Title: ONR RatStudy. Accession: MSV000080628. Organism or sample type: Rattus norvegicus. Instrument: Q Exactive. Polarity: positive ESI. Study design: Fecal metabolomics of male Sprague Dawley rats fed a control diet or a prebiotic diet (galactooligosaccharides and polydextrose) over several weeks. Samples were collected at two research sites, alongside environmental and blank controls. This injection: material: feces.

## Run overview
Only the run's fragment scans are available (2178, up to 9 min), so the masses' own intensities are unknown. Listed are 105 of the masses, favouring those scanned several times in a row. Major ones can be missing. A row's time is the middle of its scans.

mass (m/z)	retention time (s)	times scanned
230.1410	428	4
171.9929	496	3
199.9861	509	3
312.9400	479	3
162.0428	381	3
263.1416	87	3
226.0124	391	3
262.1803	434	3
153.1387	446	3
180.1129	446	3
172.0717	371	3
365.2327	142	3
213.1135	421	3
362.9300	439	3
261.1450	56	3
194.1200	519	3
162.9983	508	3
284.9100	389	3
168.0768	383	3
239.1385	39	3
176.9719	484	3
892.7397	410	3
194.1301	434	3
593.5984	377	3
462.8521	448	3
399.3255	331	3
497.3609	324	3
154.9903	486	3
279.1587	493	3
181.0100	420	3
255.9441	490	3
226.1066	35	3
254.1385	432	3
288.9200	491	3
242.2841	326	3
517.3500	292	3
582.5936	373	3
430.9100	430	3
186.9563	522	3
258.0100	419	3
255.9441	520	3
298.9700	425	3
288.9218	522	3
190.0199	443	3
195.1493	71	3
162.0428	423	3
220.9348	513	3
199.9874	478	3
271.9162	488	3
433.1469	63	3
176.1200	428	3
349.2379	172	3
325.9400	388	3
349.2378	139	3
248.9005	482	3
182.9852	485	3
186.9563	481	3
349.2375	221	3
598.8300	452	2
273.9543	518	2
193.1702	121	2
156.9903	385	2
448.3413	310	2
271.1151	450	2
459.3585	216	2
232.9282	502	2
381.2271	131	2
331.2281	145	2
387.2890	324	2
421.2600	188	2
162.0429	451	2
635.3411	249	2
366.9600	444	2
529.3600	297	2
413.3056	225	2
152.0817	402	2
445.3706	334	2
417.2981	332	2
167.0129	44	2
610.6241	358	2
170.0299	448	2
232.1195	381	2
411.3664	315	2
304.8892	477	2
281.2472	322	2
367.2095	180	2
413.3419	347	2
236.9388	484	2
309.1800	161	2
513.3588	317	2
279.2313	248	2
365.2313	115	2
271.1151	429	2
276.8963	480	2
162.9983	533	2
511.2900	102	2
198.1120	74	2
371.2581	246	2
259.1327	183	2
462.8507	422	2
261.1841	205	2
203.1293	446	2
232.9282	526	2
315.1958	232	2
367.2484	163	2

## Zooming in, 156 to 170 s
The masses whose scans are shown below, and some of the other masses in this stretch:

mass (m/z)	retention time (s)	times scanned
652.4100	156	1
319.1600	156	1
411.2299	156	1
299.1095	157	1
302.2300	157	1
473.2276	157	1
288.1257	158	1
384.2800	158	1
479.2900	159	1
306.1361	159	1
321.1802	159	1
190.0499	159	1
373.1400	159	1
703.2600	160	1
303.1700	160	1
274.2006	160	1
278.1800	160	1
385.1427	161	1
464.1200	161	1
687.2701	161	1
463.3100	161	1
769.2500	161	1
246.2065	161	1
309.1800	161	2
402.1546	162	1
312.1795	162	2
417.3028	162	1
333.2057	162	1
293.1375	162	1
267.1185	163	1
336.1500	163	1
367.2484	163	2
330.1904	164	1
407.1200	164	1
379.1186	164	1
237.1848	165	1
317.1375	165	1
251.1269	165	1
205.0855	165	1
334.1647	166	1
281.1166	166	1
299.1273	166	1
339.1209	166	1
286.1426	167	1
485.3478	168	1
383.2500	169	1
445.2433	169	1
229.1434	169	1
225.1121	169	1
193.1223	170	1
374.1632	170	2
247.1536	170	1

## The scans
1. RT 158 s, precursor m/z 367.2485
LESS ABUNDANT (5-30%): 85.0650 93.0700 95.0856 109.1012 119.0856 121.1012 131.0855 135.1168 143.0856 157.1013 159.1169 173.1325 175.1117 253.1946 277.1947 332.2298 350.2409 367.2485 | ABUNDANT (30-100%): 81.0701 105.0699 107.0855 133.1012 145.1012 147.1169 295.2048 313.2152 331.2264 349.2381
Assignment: C21H35O5+; most likely C21H34O5 as [M+H]+. No structure assigned. (p = 0.97).
Ranked candidates for C21H34O5 [M+H]+:
0.36 Cortolone, CC12CCC(O)CC1CCC1C2C(=O)CC2(C)C1CCC2(O)C(O)CO
0.03 CC12CC(=O)C3C(CCC4C(O)C(O)CCC43C)C1CCC2C(O)CO (in silico)
0.61 something else
Assigned peaks:
81.0701 = C6H9+
85.0650 = C5H9O+
93.0700 = C7H9+
95.0856 = C7H11+
105.0699 = C8H9+
107.0855 = C8H11+
109.1012 = C8H13+
119.0856 = C9H11+
131.0855 = C10H11+
133.1012 = C10H13+
135.1168 = C10H15+
143.0856 = C11H11+
145.1012 = C11H13+
147.1169 = C11H15+
157.1013 = C12H13+
159.1169 = C12H15+
173.1325 = C13H17+
175.1117 = C12H15O+
253.1946 = C19H25+
277.1947 = C21H25+
295.2048 = C21H27O+
313.2152 = C21H29O2+ (loss of 3 H2O)
331.2264 = C21H31O3+ (loss of 2 H2O)
349.2381 = C21H33O4+ (loss of H2O)
367.2485 = C21H35O5+ (precursor)

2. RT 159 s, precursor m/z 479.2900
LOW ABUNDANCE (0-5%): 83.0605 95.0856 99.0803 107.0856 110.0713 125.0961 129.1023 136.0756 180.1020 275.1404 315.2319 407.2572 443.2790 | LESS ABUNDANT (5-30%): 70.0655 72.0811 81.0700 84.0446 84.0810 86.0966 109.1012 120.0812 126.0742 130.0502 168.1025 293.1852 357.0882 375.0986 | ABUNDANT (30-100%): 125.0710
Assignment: Tentative composition C24H39N4O6+. A better scan would help confirm this. (p = 0.54).
Assigned peaks:
70.0655 = C4H8N+
72.0811 = C4H10N+
81.0700 = C6H9+
83.0605 = C4H7N2+
84.0446 = C4H6NO+
84.0810 = C5H10N+
86.0966 = C5H12N+
95.0856 = C7H11+
107.0856 = C8H11+
109.1012 = C8H13+
110.0713 = C5H8N3+
120.0812 = C8H10N+
125.0710 = C6H9N2O+
129.1023 = C6H13N2O+
130.0502 = C5H8NO3+
168.1025 = C9H14NO2+
293.1852 = C16H25N2O3+
315.2319 = C21H31O2+

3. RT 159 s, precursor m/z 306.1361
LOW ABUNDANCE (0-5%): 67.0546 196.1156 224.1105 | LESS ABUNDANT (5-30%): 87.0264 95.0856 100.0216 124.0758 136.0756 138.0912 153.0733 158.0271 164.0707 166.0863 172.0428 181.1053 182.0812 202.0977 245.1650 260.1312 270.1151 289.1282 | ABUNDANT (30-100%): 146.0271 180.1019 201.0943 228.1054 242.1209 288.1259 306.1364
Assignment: C13H24NO5S+; most likely C13H23NO5S as [M+H]+. No structure assigned. (p = 0.96).
Assigned peaks:
67.0546 = C5H7+
87.0264 = C4H7S+
95.0856 = C7H11+
100.0216 = C4H6NS+
124.0758 = C7H10NO+
136.0756 = C8H10NO+
138.0912 = C8H12NO+
146.0271 = C5H8NO2S+
153.0733 = C9H13S+
158.0271 = C6H8NO2S+
164.0707 = C9H10NO2+
166.0863 = C9H12NO2+
172.0428 = C7H10NO2S+
180.1019 = C10H14NO2+
182.0812 = C9H12NO3+
196.1156 = C11H18NS+
201.0943 = C10H17O2S+
224.1105 = C12H18NOS+
228.1054 = C11H18NO2S+ (loss of C2H6O3)
242.1209 = C12H20NO2S+ (loss of CH2O2 + H2O)
260.1312 = C12H22NO3S+ (loss of CH2O2)
270.1151 = C13H20NO3S+ (loss of 2 H2O)
288.1259 = C13H22NO4S+ (loss of H2O)
306.1364 = C13H24NO5S+ (precursor)

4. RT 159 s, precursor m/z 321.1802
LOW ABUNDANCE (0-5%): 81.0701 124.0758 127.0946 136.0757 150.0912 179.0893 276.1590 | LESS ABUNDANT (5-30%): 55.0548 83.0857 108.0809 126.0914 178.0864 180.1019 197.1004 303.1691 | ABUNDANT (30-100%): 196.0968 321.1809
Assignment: Tentative composition C17H25N2O4+. (p = 0.81).
Assigned peaks:
55.0548 = C4H7+
83.0857 = C6H11+
108.0809 = C7H10N+
126.0914 = C7H12NO+
178.0864 = C10H12NO2+
180.1019 = C10H14NO2+
196.0968 = C10H14NO3+
303.1691 = C17H23N2O3+ (loss of H2O)
321.1809 = C17H25N2O4+ (precursor)

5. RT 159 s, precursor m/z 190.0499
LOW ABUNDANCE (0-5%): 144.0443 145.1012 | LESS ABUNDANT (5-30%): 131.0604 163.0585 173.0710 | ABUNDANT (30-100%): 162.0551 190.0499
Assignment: C10H8NO3+; most likely C10H7NO3 as [M+H]+. No structure assigned. A better scan would help confirm this. (p = 0.93).
Ranked candidates for C10H7NO3 [M+H]+:
0.45 Kynurenic acid, O=C(O)c1cc(=O)c2ccccc2[nH]1
0.06 8-hydroxy-2-quinolinecarboxylic acid, O=C(O)c1ccc2cccc(O)c2n1
0.49 something else
Assigned peaks:
162.0551 = C9H8NO2+ (loss of CO)
190.0499 = C10H8NO3+ (precursor)

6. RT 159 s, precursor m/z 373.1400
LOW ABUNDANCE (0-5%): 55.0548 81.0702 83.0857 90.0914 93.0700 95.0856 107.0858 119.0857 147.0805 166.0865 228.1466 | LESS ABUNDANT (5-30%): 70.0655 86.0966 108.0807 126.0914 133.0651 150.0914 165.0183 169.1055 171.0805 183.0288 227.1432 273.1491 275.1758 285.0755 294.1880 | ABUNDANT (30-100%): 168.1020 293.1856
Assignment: By mass alone: 108.0807 C7H10N+, 86.0966 C5H12N+, 70.0655 C4H8N+. Formula: undetermined. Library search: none.

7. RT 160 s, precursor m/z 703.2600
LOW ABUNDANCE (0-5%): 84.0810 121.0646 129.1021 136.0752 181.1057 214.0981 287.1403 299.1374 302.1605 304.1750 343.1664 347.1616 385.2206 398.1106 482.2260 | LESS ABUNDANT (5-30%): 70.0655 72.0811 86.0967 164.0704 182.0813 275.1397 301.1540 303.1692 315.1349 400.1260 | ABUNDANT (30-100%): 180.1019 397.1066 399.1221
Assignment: By mass alone: 86.0967 C5H12N+, 72.0811 C4H10N+, 70.0655 C4H8N+. Commonly read as 70.0655 (proline immonium), though other structures fit. Formula: undetermined. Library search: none.

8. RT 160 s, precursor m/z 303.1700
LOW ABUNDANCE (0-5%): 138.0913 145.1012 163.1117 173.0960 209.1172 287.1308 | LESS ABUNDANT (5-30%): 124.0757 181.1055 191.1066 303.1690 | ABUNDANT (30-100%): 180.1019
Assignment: Tentative composition C17H23N2O3+. (p = 0.53).
Assigned peaks:
124.0757 = C7H10NO+
180.1019 = C10H14NO2+
191.1066 = C12H15O2+
303.1690 = C17H23N2O3+ (precursor)

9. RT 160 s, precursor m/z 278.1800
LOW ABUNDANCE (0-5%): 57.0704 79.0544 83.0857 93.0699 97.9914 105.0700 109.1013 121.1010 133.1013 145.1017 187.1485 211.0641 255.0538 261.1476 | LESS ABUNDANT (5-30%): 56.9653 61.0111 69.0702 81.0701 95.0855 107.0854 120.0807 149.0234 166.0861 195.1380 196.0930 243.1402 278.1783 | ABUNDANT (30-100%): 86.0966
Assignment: By mass alone: 86.0966 C5H12N+, 69.0702 C5H9+. Commonly read as 86.0966 (leucine or isoleucine immonium), though other structures fit. Ranked ion formulas (unconfirmed): C13H28NO3S+, score 0.15. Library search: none.

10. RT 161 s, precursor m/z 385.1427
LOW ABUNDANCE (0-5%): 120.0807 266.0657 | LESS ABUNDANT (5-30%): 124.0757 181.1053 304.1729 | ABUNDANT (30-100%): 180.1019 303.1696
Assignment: Ranked ion formulas (unconfirmed): C17H25N2O6S+, score 0.34. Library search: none.

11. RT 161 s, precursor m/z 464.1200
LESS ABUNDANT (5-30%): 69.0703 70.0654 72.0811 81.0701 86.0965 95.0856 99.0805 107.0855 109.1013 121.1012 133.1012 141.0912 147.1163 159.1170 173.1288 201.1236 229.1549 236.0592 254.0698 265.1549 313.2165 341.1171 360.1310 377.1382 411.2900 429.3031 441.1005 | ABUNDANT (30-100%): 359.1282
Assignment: By mass alone: 159.1170 C12H15+, 147.1163 C11H15+, 133.1012 C10H13+, 109.1013 C8H13+, 107.0855 C8H11+, 95.0856 C7H11+, 86.0965 C5H12N+, 81.0701 C6H9+, 72.0811 C4H10N+, 70.0654 C4H8N+, 69.0703 C5H9+. Commonly read as 70.0654 (proline immonium), though other structures fit. Formula: undetermined. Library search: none.

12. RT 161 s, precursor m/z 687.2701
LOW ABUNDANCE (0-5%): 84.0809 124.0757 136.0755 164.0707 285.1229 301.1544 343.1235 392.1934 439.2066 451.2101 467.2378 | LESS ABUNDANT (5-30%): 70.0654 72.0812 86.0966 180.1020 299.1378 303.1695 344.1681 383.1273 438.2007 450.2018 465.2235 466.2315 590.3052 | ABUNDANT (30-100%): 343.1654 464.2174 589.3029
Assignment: By mass alone: 86.0966 C5H12N+, 72.0812 C4H10N+, 70.0654 C4H8N+. Commonly read as 86.0966 (leucine or isoleucine immonium), though other structures fit. Formula: undetermined. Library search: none.

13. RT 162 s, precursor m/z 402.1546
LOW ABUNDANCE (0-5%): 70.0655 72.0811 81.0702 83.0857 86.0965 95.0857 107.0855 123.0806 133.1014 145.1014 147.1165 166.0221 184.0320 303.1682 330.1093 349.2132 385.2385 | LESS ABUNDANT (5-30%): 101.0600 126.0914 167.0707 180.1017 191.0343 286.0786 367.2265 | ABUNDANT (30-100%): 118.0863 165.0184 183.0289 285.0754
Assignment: Tentative composition C21H24NO7+. (p = 0.66).
Assigned peaks:
95.0857 = C7H11+
101.0600 = C5H9O2+
145.1014 = C11H13+
165.0184 = C8H5O4+
167.0707 = C9H11O3+
180.1017 = C10H14NO2+
183.0289 = C8H7O5+
191.0343 = C10H7O4+
285.0754 = C16H13O5+

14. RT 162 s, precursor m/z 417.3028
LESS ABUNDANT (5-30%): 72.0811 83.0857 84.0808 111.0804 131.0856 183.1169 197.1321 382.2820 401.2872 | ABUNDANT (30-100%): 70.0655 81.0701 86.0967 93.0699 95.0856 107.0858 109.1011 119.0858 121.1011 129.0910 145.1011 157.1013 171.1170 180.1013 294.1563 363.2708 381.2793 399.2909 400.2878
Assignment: Losses from the precursor: H2O to 399.2909, 3 H2O to 363.2708. By mass alone: 171.1170 C13H15+, 157.1013 C12H13+, 145.1011 C11H13+, 131.0856 C10H11+, 119.0858 C9H11+, 109.1011 C8H13+, 107.0858 C8H11+, 95.0856 C7H11+, 93.0699 C7H9+, 86.0967 C5H12N+, 84.0808 C5H10N+, 83.0857 C6H11+, 81.0701 C6H9+, 72.0811 C4H10N+, 70.0655 C4H8N+. Commonly read as 86.0967 (leucine or isoleucine immonium), 84.0808 (lysine or pipecolate immonium), 70.0655 (proline immonium), though other structures fit. Formula: undetermined. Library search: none.

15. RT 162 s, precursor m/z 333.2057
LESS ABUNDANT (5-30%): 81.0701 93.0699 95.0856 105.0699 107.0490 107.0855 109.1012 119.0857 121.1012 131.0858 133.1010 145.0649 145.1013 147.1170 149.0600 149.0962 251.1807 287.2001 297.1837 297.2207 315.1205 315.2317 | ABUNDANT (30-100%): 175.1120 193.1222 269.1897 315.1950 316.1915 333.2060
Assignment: C20H29O4+; most likely C20H28O4 as [M+H]+. No structure assigned. (p = 0.79).
Ranked candidates for C20H28O4 [M+H]+:
0.18 Marrubiin, CC1CC2OC(=O)C3(C)CCCC(C)(C23)C1(O)CCc1ccoc1
0.82 something else
Assigned peaks:
81.0701 = C6H9+
93.0699 = C7H9+
95.0856 = C7H11+
105.0699 = C8H9+
107.0490 = C7H7O+
107.0855 = C8H11+
109.1012 = C8H13+
119.0857 = C9H11+
131.0858 = C10H11+
133.1010 = C10H13+
145.0649 = C10H9O+
145.1013 = C11H13+
147.1170 = C11H15+
149.0600 = C9H9O2+
149.0962 = C10H13O+
175.1120 = C12H15O+
193.1222 = C12H17O2+
251.1807 = C19H23+
269.1897 = C19H25O+ (loss of CH2O2 + H2O)
287.2001 = C19H27O2+ (loss of CH2O2)
297.1837 = C20H25O2+ (loss of 2 H2O)
315.1950 = C20H27O3+ (loss of H2O)
333.2060 = C20H29O4+ (precursor)

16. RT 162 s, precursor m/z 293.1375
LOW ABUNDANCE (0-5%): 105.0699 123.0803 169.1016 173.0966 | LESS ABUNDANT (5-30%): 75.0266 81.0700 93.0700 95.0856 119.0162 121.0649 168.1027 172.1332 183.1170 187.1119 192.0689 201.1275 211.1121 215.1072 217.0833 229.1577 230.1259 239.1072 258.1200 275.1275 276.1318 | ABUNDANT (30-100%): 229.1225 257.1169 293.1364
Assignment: C16H21O5+; most likely C16H20O5 as [M+H]+. No structure assigned. (p = 0.80).
Assigned peaks:
81.0700 = C6H9+
93.0700 = C7H9+
95.0856 = C7H11+
105.0699 = C8H9+
121.0649 = C8H9O+
123.0803 = C8H11O+
169.1016 = C13H13+
173.0966 = C12H13O+
183.1170 = C14H15+
187.1119 = C13H15O+
201.1275 = C14H17O+ (loss of C2H4O4)
211.1121 = C15H15O+
215.1072 = C14H15O2+ (loss of C2H6O3)
229.1225 = C15H17O2+ (loss of CH2O2 + H2O)
239.1072 = C16H15O2+ (loss of 3 H2O)
257.1169 = C16H17O3+ (loss of 2 H2O)
275.1275 = C16H19O4+ (loss of H2O)
293.1364 = C16H21O5+ (precursor)

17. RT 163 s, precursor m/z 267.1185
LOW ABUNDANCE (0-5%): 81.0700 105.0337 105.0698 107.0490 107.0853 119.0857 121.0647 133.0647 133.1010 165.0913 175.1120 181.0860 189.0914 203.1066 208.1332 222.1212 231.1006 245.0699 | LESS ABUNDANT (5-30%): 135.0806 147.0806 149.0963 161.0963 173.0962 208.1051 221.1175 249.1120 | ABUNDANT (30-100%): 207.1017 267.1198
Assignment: Tentative composition C12H20NaO5+. A better scan would help confirm this. (p = 0.76).
Assigned peaks:
121.0647 = C8H9O+
135.0806 = C9H11O+
147.0806 = C10H11O+
149.0963 = C10H13O+
161.0963 = C11H13O+
173.0962 = C12H13O+
189.0914 = C12H13O2+
207.1017 = C12H15O3+
267.1198 = C12H20NaO5+ (precursor)

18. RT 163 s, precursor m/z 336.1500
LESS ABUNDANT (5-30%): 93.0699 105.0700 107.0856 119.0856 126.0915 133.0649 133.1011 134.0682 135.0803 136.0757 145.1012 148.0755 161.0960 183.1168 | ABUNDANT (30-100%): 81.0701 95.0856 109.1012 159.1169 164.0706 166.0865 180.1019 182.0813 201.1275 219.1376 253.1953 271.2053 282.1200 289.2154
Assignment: Losses from the precursor: 3 H2O to 282.1200. By mass alone: 145.1012 C11H13+, 133.1011 C10H13+, 119.0856 C9H11+, 109.1012 C8H13+, 107.0856 C8H11+, 105.0700 C8H9+, 95.0856 C7H11+, 93.0699 C7H9+, 81.0701 C6H9+. Formula: undetermined. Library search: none.

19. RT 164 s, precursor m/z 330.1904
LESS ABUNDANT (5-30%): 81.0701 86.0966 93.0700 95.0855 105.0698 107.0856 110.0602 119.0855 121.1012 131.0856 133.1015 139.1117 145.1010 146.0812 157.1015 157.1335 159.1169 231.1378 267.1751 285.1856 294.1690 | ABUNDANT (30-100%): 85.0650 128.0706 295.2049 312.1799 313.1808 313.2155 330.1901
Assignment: Tentative composition C16H28NO6+. (p = 0.53).
Assigned peaks:
81.0701 = C6H9+
85.0650 = C5H9O+
86.0966 = C5H12N+
93.0700 = C7H9+
95.0855 = C7H11+
105.0698 = C8H9+
107.0856 = C8H11+
110.0602 = C6H8NO+
119.0855 = C9H11+
128.0706 = C6H10NO2+
131.0856 = C10H11+
133.1015 = C10H13+
139.1117 = C9H15O+
145.1010 = C11H13+
146.0812 = C6H12NO3+
157.1015 = C12H13+
159.1169 = C12H15+
231.1378 = C15H19O2+
294.1690 = C16H24NO4+ (loss of 2 H2O)
312.1799 = C16H26NO5+ (loss of H2O)
330.1901 = C16H28NO6+ (precursor)

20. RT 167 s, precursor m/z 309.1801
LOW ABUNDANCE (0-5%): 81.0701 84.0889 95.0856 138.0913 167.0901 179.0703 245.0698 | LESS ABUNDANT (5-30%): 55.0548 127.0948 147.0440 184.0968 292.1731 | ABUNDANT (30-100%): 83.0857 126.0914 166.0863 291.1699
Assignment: Level 4: C16H24N2O4 | [M+H]+.
Assigned peaks:
55.0548 = C4H7+
83.0857 = C6H11+
126.0914 = C7H12NO+
138.0913 = C8H12NO+
147.0440 = C9H7O2+
166.0863 = C9H12NO2+
184.0968 = C9H14NO3+
291.1699 = C16H23N2O3+ (loss of H2O)

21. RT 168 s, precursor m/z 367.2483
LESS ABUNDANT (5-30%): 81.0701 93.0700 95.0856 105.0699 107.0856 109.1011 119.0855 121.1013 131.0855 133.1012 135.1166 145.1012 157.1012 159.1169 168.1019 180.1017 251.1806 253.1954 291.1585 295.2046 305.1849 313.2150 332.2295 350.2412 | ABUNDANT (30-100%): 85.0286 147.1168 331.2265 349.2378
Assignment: C21H35O5+; most likely C21H34O5 as [M+H]+. No structure assigned. (p = 0.94). Likely class: Steroids and steroid derivatives.
Ranked candidates for C21H34O5 [M+H]+:
0.36 Cortolone, CC12CCC(O)CC1CCC1C2C(=O)CC2(C)C1CCC2(O)C(O)CO
0.03 CC12CC(=O)C3C(CCC4C(O)C(O)CCC43C)C1CCC2C(O)CO (in silico)
0.61 something else
Assigned peaks:
81.0701 = C6H9+
85.0286 = C4H5O2+
93.0700 = C7H9+
95.0856 = C7H11+
105.0699 = C8H9+
107.0856 = C8H11+
109.1011 = C8H13+
119.0855 = C9H11+
131.0855 = C10H11+
133.1012 = C10H13+
135.1166 = C10H15+
145.1012 = C11H13+
147.1168 = C11H15+
157.1012 = C12H13+
159.1169 = C12H15+
251.1806 = C19H23+
253.1954 = C19H25+
295.2046 = C21H27O+
313.2150 = C21H29O2+ (loss of 3 H2O)
331.2265 = C21H31O3+ (loss of 2 H2O)
349.2378 = C21H33O4+ (loss of H2O)

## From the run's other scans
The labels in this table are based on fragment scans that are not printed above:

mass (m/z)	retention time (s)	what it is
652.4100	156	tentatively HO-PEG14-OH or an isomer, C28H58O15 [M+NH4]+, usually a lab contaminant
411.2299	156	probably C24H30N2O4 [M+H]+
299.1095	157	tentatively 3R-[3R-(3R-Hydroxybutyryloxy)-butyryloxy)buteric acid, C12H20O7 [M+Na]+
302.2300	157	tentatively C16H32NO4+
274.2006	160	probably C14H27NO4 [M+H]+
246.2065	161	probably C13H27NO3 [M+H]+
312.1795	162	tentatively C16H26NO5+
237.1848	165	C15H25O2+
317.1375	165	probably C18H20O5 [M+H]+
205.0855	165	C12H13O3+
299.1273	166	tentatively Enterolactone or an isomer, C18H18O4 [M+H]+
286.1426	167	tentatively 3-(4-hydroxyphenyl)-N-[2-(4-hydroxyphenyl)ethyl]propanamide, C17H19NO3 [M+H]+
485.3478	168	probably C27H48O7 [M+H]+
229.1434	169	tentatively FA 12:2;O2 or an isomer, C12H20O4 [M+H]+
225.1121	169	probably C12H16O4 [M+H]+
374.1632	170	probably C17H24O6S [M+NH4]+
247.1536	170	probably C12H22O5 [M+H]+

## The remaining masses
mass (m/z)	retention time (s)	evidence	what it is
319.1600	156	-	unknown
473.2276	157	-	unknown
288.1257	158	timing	probably [M+H-H2O]+ of the molecule that gives 306.1361 (C13H23NO5S)
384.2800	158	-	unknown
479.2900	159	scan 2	tentatively C24H39N4O6+
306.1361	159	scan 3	probably C13H23NO5S [M+H]+
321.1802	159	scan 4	tentatively C17H25N2O4+
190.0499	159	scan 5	probably C10H7NO3 [M+H]+
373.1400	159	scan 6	unknown
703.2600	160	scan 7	unknown
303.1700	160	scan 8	tentatively C17H23N2O3+
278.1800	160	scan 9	unknown
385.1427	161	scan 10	unknown
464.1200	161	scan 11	unknown
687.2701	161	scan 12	unknown
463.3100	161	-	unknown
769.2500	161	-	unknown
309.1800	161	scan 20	probably C16H24N2O4 [M+H]+
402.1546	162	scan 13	tentatively C21H24NO7+
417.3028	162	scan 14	unknown
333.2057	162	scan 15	probably C20H28O4 [M+H]+
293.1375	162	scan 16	probably C16H20O5 [M+H]+
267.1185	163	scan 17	tentatively C12H20NaO5+
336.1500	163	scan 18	unknown
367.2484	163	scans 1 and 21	probably C21H34O5 [M+H]+
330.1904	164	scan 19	tentatively C16H28NO6+
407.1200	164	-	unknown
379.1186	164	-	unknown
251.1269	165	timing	probably [M+Na]+ of the molecule that gives 229.1434 (tentatively FA 12:2;O2 or an isomer)
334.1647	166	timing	probably [M+NH4]+ of the molecule that gives 317.1375 (C18H20O5)
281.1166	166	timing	probably [M+H-H2O]+ of the molecule that gives 299.1273 (tentatively Enterolactone or an isomer)
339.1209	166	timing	probably [M+Na]+ of the molecule that gives 317.1375 (C18H20O5)
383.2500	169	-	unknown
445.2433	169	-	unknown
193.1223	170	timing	probably [M+H-2H2O]+ of the molecule that gives 229.1434 (tentatively FA 12:2;O2 or an isomer)

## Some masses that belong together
- At 159 s, 2 masses probably come from one molecule, C13H23NO5S: 306.1361 [M+H]+ and 288.1257 [M+H-H2O]+.
- At 165 s, 3 masses probably come from one molecule, C18H20O5: 317.1375 [M+H]+, 339.1209 [M+Na]+ and 334.1647 [M+NH4]+.
- At 166 s, 2 masses probably come from one molecule, tentatively Enterolactone or an isomer (C18H18O4): 299.1273 [M+H]+ and 281.1166 [M+H-H2O]+.
- At 169 s, 3 masses probably come from one molecule, tentatively FA 12:2;O2 or an isomer (C12H20O4): 229.1434 [M+H]+, 251.1269 [M+Na]+ and 193.1223 [M+H-2H2O]+.